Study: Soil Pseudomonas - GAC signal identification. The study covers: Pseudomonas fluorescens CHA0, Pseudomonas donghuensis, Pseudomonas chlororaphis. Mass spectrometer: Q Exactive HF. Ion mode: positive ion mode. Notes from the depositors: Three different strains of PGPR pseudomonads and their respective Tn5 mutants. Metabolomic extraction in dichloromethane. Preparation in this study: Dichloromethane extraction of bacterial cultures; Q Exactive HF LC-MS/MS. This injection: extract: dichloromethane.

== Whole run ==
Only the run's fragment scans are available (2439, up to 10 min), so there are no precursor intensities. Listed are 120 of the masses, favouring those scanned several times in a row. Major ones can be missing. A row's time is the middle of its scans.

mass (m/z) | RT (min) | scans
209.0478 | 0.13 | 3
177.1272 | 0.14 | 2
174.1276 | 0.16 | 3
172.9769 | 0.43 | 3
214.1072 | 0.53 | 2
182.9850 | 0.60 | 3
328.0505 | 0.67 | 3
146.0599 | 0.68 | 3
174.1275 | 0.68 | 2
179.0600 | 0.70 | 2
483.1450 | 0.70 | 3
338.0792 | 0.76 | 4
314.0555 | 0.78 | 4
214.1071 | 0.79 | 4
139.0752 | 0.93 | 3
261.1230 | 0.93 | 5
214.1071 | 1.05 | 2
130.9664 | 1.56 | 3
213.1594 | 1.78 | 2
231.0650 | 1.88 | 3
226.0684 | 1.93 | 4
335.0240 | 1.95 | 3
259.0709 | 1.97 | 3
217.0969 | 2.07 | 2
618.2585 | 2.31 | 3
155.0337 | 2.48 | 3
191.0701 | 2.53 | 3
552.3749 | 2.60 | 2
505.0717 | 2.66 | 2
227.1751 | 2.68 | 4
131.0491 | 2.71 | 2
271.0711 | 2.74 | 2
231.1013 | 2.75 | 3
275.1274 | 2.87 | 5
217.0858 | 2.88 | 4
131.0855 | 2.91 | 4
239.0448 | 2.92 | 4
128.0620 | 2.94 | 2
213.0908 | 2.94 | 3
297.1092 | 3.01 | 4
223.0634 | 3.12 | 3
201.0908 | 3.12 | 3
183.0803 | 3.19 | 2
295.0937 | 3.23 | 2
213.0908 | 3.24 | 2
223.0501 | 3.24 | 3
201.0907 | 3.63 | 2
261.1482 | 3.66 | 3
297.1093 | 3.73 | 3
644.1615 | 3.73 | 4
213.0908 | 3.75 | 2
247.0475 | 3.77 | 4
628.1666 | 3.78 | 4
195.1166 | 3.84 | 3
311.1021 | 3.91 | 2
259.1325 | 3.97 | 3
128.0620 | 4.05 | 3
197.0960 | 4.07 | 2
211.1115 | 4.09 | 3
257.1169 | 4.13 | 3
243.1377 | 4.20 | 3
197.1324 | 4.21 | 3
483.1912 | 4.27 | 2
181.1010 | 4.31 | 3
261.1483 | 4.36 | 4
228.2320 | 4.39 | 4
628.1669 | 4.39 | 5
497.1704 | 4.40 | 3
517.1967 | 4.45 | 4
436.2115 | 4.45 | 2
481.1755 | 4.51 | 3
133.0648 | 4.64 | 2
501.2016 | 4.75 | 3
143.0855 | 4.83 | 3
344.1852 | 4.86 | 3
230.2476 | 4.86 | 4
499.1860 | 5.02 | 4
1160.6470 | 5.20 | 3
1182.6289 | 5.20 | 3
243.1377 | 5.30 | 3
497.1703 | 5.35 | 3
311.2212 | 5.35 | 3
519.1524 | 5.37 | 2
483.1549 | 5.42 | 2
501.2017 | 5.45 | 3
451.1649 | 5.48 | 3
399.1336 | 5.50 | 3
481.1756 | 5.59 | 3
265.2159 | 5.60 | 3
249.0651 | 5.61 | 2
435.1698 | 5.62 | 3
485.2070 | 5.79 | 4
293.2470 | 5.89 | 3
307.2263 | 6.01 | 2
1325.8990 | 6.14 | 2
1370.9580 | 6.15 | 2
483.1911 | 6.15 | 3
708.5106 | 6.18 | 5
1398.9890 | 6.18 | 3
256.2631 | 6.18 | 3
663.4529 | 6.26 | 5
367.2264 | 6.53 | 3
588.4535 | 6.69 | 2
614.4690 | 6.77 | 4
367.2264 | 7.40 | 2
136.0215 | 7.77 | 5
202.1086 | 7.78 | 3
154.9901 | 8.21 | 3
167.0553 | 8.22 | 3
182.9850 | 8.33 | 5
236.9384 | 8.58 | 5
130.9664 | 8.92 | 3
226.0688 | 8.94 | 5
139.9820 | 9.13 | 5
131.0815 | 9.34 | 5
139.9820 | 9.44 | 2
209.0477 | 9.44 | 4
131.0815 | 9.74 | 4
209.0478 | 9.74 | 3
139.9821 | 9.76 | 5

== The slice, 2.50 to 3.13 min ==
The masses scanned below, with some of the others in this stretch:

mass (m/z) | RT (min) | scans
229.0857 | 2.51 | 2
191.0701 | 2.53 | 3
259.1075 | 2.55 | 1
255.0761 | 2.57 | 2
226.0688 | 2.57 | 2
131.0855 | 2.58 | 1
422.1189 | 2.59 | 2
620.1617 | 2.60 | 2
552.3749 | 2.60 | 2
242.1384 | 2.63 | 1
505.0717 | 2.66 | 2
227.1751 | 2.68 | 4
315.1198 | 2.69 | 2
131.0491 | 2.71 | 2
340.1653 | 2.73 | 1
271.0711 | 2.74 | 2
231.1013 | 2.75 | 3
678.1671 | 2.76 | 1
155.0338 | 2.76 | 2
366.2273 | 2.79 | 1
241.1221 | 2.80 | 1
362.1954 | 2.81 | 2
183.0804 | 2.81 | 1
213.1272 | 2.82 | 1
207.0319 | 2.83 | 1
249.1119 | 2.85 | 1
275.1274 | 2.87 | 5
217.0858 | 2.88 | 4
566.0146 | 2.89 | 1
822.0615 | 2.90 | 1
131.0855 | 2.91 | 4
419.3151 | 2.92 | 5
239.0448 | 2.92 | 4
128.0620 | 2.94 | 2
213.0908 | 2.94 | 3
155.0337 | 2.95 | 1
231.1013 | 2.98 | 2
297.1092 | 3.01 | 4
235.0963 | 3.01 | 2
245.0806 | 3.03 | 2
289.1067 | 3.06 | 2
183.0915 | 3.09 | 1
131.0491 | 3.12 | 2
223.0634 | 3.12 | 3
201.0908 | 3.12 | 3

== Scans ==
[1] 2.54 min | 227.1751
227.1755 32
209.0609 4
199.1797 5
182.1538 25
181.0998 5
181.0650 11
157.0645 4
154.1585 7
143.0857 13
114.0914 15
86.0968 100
C12H23N2O2+; most likely C12H22N2O2 as [M+H]+. No structure assigned. Class: Carboxylic acids and derivatives.
Fragment ions: 227.1755 C12H23N2O2+ (precursor); 199.1797 C11H23N2O+ (loss of CO); 182.1538 C11H20NO+ (loss of CH3NO); 154.1585 C10H20N+ (loss of C2H3NO2); 114.0914 C6H12NO+ (loss of C6H11NO); 86.0968 C5H12N+ (loss of C7H11NO2)
Chance of each structure for C12H22N2O2 [M+H]+: Cyclo(L-leucyl-leucyl), CC(C)CC1NC(=O)C(CC(C)C)NC1=O, p=0.51; Cyclo-(Leu-Ile), CCC(C)C1N=C(O)C(CC(C)C)N=C1O, p=0.04; other, p=0.45

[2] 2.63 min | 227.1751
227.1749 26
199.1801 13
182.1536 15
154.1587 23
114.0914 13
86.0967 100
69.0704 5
The ion is C12H23N2O2+. Class: Carboxylic acids and derivatives.
Fragment ions: 227.1749 C12H23N2O2+ (precursor); 199.1801 C11H23N2O+ (loss of CO); 182.1536 C11H20NO+ (loss of CH3NO); 154.1587 C10H20N+ (loss of C2H3NO2); 114.0914 C6H12NO+ (loss of C6H11NO); 86.0967 C5H12N+ (loss of C7H11NO2); 69.0704 C5H9+ (loss of C7H14N2O2)

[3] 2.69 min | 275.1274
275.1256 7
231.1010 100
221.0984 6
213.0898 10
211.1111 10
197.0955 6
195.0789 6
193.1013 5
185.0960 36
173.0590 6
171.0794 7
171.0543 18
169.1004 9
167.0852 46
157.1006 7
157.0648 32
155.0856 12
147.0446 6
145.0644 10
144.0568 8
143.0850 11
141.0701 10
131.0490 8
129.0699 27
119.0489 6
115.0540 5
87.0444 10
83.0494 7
The ion is C16H19O4+.
Fragment ions: 275.1256 C16H19O4+ (precursor); 231.1010 C14H15O3+ (loss of C2H4O); 211.1111 C15H15O+ (loss of CH2O2 + H2O); 197.0955 C14H13O+ (loss of C2H6O3); 193.1013 C15H13+; 185.0960 C13H13O+ (loss of C3H6O3); 169.1004 C13H13+ (loss of C3H6O4); 167.0852 C13H11+ (loss of C3H8O4); 157.1006 C12H13+ (loss of C4H6O4); 157.0648 C11H9O+ (loss of C5H10O3); 155.0856 C12H11+ (loss of C4H8O4); 147.0446 C9H7O2+ (loss of C7H12O2); 145.0644 C10H9O+ (loss of C6H10O3); 143.0850 C11H11+ (loss of C5H8O4); 141.0701 C11H9+ (loss of C5H10O4); 131.0490 C9H7O+ (loss of C7H12O3); 129.0699 C10H9+ (loss of C6H10O4); 119.0489 C8H7O+ (loss of C8H12O3); 115.0540 C9H7+ (loss of C7H12O4); 87.0444 C4H7O2+ (loss of C12H12O2); 83.0494 C5H7O+ (loss of C11H12O3)

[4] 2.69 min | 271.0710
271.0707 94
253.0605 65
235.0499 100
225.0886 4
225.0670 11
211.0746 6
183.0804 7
C14H11N2O4+; most likely C14H10N2O4 as [M+H]+. No structure assigned. Class: Diazanaphthalenes.
Fragment ions: 271.0707 C14H11N2O4+ (precursor); 253.0605 C14H9N2O3+ (loss of H2O); 225.0670 C13H9N2O2+ (loss of CH2O2); 183.0804 C13H11O+ (loss of CN2O3)
Chance of each structure for C14H10N2O4 [M+H]+: 5,10-dihydrophenazine-1,6-dicarboxylic acid, O=C(O)c1cccc2c1Nc1cccc(C(=O)O)c1N2, p=0.21; O=C(O)c1cccc2nc3c(CO)ccc(O)c3nc12, p=0.05; other, p=0.74

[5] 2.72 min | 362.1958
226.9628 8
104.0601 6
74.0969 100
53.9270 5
The ion is C20H28NO5+.
Fragment ions: 74.0969 C4H12N+

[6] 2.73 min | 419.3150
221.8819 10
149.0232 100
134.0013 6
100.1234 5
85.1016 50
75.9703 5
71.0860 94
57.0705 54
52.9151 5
C26H43O4+; most likely C26H42O4 as [M+H]+. No structure assigned. Class: Benzene and substituted derivatives.
Fragment ions: 149.0232 C8H5O3+; 85.1016 C6H13+; 71.0860 C5H11+; 57.0705 C4H9+

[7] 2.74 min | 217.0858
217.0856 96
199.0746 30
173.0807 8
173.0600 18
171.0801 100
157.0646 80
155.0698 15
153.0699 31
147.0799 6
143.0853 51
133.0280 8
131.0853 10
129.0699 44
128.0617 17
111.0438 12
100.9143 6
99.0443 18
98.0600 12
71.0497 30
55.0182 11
The ion is C13H13O3+.
Fragment ions: 217.0856 C13H13O3+ (precursor); 199.0746 C13H11O2+ (loss of H2O); 173.0600 C11H9O2+ (loss of C2H4O); 171.0801 C12H11O+ (loss of CH2O2); 157.0646 C11H9O+ (loss of C2H4O2); 153.0699 C12H9+ (loss of CH2O2 + H2O); 147.0799 C10H11O+ (loss of C3H2O2); 143.0853 C11H11+ (loss of C2H2O3); 133.0280 C8H5O2+ (loss of C5H8O); 131.0853 C10H11+ (loss of C3H2O3); 129.0699 C10H9+ (loss of C3H4O3); 128.0617 C10H8+•; 111.0438 C6H7O2+ (loss of C7H6O); 99.0443 C5H7O2+ (loss of C8H6O); 71.0497 C4H7O+ (loss of C9H6O2); 55.0182 C3H3O+ (loss of C10H10O2)

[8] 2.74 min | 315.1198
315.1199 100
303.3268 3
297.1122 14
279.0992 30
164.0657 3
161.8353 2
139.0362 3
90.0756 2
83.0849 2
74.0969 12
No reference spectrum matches. No confident formula. Neutral losses: 2 H2O to 279.0992. Low-mass fragments fit 74.0969 C4H12N+.

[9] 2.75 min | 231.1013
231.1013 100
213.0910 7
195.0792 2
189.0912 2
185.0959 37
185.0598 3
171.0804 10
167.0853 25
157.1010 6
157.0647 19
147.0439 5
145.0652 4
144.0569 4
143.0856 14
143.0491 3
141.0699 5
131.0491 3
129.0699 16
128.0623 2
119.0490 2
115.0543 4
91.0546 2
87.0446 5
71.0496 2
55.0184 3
The ion is C14H15O3+.
Fragment ions: 231.1013 C14H15O3+ (precursor); 213.0910 C14H13O2+ (loss of H2O); 189.0912 C12H13O2+ (loss of C2H2O); 185.0959 C13H13O+ (loss of CH2O2); 185.0598 C12H9O2+ (loss of C2H6O); 171.0804 C12H11O+ (loss of C2H4O2); 167.0853 C13H11+ (loss of CH2O2 + H2O); 157.1010 C12H13+ (loss of C2H2O3); 157.0647 C11H9O+ (loss of C3H6O2); 147.0439 C9H7O2+ (loss of C5H8O); 145.0652 C10H9O+ (loss of C4H6O2); 144.0569 C10H8O+•; 143.0856 C11H11+ (loss of C3H4O3); 143.0491 C10H7O+ (loss of C4H8O2); 141.0699 C11H9+ (loss of C3H6O3); 131.0491 C9H7O+ (loss of C5H8O2); 129.0699 C10H9+ (loss of C4H6O3); 119.0490 C8H7O+ (loss of C6H8O2); 115.0543 C9H7+ (loss of C5H8O3); 91.0546 C7H7+ (loss of C7H8O3); 87.0446 C4H7O2+ (loss of C10H8O); 71.0496 C4H7O+ (loss of C10H8O2); 55.0184 C3H3O+ (loss of C11H12O2)

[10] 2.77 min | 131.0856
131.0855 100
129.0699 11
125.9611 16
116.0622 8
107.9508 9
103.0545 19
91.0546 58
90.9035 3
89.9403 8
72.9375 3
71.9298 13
The ion is C10H11+.
Fragment ions: 131.0855 C10H11+ (precursor); 116.0622 C9H8+•; 103.0545 C8H7+ (loss of C2H4); 91.0546 C7H7+ (loss of C3H4)

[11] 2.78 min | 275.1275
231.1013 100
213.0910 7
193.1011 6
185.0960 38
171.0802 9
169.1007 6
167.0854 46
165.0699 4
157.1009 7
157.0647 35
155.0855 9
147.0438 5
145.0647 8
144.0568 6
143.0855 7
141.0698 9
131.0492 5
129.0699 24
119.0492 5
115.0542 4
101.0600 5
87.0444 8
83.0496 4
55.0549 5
The ion is C16H19O4+.
Fragment ions: 231.1013 C14H15O3+ (loss of C2H4O); 213.0910 C14H13O2+ (loss of C2H6O2); 193.1011 C15H13+; 185.0960 C13H13O+ (loss of C3H6O3); 171.0802 C12H11O+ (loss of C4H8O3); 169.1007 C13H13+ (loss of C3H6O4); 167.0854 C13H11+ (loss of C3H8O4); 165.0699 C13H9+; 157.1009 C12H13+ (loss of C4H6O4); 157.0647 C11H9O+ (loss of C5H10O3); 155.0855 C12H11+ (loss of C4H8O4); 147.0438 C9H7O2+ (loss of C7H12O2); 145.0647 C10H9O+ (loss of C6H10O3); 143.0855 C11H11+ (loss of C5H8O4); 141.0698 C11H9+ (loss of C5H10O4); 131.0492 C9H7O+ (loss of C7H12O3); 129.0699 C10H9+ (loss of C6H10O4); 119.0492 C8H7O+ (loss of C8H12O3); 115.0542 C9H7+ (loss of C7H12O4); 101.0600 C5H9O2+ (loss of C11H10O2); 87.0444 C4H7O2+ (loss of C12H12O2); 83.0496 C5H7O+ (loss of C11H12O3); 55.0549 C4H7+

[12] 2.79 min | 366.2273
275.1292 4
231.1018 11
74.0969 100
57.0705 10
Best ion formula, uncertain: C20H32NO5+.
Fragment ions: 74.0969 C4H12N+; 57.0705 C4H9+

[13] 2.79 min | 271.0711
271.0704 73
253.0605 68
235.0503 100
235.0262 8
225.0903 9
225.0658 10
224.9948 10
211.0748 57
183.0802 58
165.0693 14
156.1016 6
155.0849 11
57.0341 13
C14H11N2O4+; most likely C14H10N2O4 as [M+H]+. No structure assigned. Class: Diazanaphthalenes.
Fragment ions: 271.0704 C14H11N2O4+ (precursor); 253.0605 C14H9N2O3+ (loss of H2O); 225.0658 C13H9N2O2+ (loss of CH2O2); 183.0802 C13H11O+ (loss of CN2O3); 165.0693 C13H9+ (loss of CH2N2O4); 155.0849 C12H11+ (loss of C2N2O4); 57.0341 C3H5O+
Chance of each structure for C14H10N2O4 [M+H]+: 5,10-dihydrophenazine-1,6-dicarboxylic acid, O=C(O)c1cccc2c1Nc1cccc(C(=O)O)c1N2, p=0.21; O=C(O)c1cccc2nc3c(CO)ccc(O)c3nc12, p=0.05; other, p=0.74

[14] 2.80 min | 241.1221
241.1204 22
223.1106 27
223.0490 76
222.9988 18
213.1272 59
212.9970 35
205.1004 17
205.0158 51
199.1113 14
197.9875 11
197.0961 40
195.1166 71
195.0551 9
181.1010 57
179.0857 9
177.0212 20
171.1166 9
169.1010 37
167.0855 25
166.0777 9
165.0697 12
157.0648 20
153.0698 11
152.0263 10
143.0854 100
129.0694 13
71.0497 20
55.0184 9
The ion is C16H17O2+.
Fragment ions: 241.1204 C16H17O2+ (precursor); 213.1272 C15H17O+ (loss of CO); 205.1004 C16H13+ (loss of 2 H2O); 199.1113 C14H15O+ (loss of C2H2O); 197.0961 C14H13O+ (loss of C2H4O); 195.1166 C15H15+ (loss of CH2O2); 181.1010 C14H13+ (loss of C2H4O2); 179.0857 C14H11+ (loss of C2H6O2); 171.1166 C13H15+ (loss of C3H2O2); 169.1010 C13H13+ (loss of C3H4O2); 167.0855 C13H11+ (loss of C3H6O2); 165.0697 C13H9+ (loss of C3H8O2); 157.0648 C11H9O+ (loss of C5H8O); 153.0698 C12H9+ (loss of C4H8O2); 143.0854 C11H11+ (loss of C5H6O2); 129.0694 C10H9+ (loss of C6H8O2); 71.0497 C4H7O+ (loss of C12H10O); 55.0184 C3H3O+ (loss of C13H14O)

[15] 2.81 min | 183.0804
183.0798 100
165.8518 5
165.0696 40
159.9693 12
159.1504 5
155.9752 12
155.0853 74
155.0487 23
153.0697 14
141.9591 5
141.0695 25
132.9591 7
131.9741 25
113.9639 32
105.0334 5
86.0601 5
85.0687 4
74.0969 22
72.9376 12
The ion is C13H11O+.
Fragment ions: 183.0798 C13H11O+ (precursor); 165.0696 C13H9+ (loss of H2O); 155.0853 C12H11+ (loss of CO); 155.0487 C11H7O+ (loss of C2H4); 153.0697 C12H9+ (loss of CH2O); 141.0695 C11H9+ (loss of C2H2O); 105.0334 C7H5O+ (loss of C6H6)
Chance of each structure for C13H10O [M+H]+: Fluorenol, OC1c2ccccc2-c2ccccc21, p=0.03; 1,3-dihydrocyclopenta[b]naphthalen-2-one, O=C1Cc2cc3ccccc3cc2C1, p=0.03; 1H-benzo[h]isochromene, C1=Cc2ccc3ccccc3c2CO1, p=0.03; 1,3-dihydrophenalen-2-one, O=C1Cc2cccc3cccc(c23)C1, p=0.03; other, p=0.88

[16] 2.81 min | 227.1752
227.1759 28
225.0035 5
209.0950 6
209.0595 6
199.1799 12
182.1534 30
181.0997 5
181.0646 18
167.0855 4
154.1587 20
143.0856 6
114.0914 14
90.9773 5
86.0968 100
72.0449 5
C12H23N2O2+; most likely C12H22N2O2 as [M+H]+. No structure assigned. Class: Carboxylic acids and derivatives.
Fragment ions: 227.1759 C12H23N2O2+ (precursor); 199.1799 C11H23N2O+ (loss of CO); 182.1534 C11H20NO+ (loss of CH3NO); 154.1587 C10H20N+ (loss of C2H3NO2); 114.0914 C6H12NO+ (loss of C6H11NO); 86.0968 C5H12N+ (loss of C7H11NO2); 72.0449 C3H6NO+ (loss of C9H17NO)
Chance of each structure for C12H22N2O2 [M+H]+: Cyclo(L-leucyl-leucyl), CC(C)CC1NC(=O)C(CC(C)C)NC1=O, p=0.51; Cyclo-(Leu-Ile), CCC(C)C1N=C(O)C(CC(C)C)N=C1O, p=0.04; other, p=0.45

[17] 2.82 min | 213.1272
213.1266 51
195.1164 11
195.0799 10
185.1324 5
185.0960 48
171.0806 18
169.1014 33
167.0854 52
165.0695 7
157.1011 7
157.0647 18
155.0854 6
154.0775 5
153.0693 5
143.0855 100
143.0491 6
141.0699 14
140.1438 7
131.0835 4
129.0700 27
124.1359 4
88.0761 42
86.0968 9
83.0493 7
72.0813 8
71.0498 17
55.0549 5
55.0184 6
The ion is C15H17O+.
Fragment ions: 213.1266 C15H17O+ (precursor); 195.1164 C15H15+ (loss of H2O); 185.1324 C14H17+ (loss of CO); 185.0960 C13H13O+ (loss of C2H4); 171.0806 C12H11O+ (loss of C3H6); 169.1014 C13H13+ (loss of C2H4O); 167.0854 C13H11+ (loss of C2H6O); 165.0695 C13H9+; 157.1011 C12H13+ (loss of C3H4O); 157.0647 C11H9O+ (loss of C4H8); 155.0854 C12H11+ (loss of C3H6O); 153.0693 C12H9+ (loss of C3H8O); 143.0855 C11H11+ (loss of C4H6O); 143.0491 C10H7O+ (loss of C5H10); 141.0699 C11H9+ (loss of C4H8O); 129.0700 C10H9+ (loss of C5H8O); 83.0493 C5H7O+ (loss of C10H10); 71.0498 C4H7O+ (loss of C11H10); 55.0549 C4H7+ (loss of C11H10O); 55.0184 C3H3O+ (loss of C12H14)

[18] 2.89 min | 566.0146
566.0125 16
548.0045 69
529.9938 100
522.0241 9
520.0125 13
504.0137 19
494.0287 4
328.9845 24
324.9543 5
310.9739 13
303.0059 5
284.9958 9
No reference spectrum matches. No confident formula. Neutral losses: H2O to 548.0045, 2 H2O to 529.9938.

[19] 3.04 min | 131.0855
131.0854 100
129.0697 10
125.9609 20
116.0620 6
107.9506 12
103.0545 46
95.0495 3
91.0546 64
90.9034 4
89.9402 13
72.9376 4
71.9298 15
The ion is C10H11+.
Fragment ions: 131.0854 C10H11+ (precursor); 103.0545 C8H7+ (loss of C2H4); 91.0546 C7H7+ (loss of C3H4)

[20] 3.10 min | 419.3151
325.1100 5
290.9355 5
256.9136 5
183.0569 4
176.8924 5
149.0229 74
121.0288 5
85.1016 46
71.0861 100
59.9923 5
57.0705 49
C26H43O4+; most likely C26H42O4 as [M+H]+. No structure assigned. Class: Benzene and substituted derivatives.
Fragment ions: 149.0229 C8H5O3+; 121.0288 C7H5O2+; 85.1016 C6H13+; 71.0861 C5H11+; 57.0705 C4H9+

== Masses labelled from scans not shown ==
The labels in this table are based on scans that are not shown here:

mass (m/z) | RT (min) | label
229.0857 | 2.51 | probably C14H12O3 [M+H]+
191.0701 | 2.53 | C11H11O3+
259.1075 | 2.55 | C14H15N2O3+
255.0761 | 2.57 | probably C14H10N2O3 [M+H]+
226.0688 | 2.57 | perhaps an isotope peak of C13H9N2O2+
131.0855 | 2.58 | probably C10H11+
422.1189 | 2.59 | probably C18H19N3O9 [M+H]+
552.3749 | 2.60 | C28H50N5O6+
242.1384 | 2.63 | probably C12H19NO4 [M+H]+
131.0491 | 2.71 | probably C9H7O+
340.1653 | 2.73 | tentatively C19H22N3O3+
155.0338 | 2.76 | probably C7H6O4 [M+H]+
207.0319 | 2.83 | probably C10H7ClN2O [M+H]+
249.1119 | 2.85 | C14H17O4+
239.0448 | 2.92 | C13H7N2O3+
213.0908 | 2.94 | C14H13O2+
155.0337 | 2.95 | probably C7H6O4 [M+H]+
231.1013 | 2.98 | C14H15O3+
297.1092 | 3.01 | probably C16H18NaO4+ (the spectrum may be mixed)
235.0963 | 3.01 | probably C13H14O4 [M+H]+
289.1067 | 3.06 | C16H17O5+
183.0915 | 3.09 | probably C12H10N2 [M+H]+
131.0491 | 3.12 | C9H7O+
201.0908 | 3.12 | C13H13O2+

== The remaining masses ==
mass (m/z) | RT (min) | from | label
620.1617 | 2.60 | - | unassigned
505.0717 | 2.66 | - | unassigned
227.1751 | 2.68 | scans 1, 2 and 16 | probably C12H22N2O2 [M+H]+
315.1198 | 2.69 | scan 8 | unassigned
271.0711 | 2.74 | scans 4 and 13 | probably C14H10N2O4 [M+H]+
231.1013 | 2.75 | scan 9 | C14H15O3+
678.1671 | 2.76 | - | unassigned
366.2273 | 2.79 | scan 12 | tentatively C20H32NO5+
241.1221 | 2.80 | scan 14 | C16H17O2+
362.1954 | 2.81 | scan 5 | C20H28NO5+
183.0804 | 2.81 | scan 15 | C13H11O+
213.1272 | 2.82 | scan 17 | C15H17O+
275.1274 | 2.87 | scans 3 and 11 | C16H19O4+
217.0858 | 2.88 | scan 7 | C13H13O3+
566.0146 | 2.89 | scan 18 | unassigned
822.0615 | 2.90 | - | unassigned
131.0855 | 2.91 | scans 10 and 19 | C10H11+
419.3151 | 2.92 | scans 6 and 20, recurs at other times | probably C26H42O4 [M+H]+ (perhaps background, or a peak's tail)
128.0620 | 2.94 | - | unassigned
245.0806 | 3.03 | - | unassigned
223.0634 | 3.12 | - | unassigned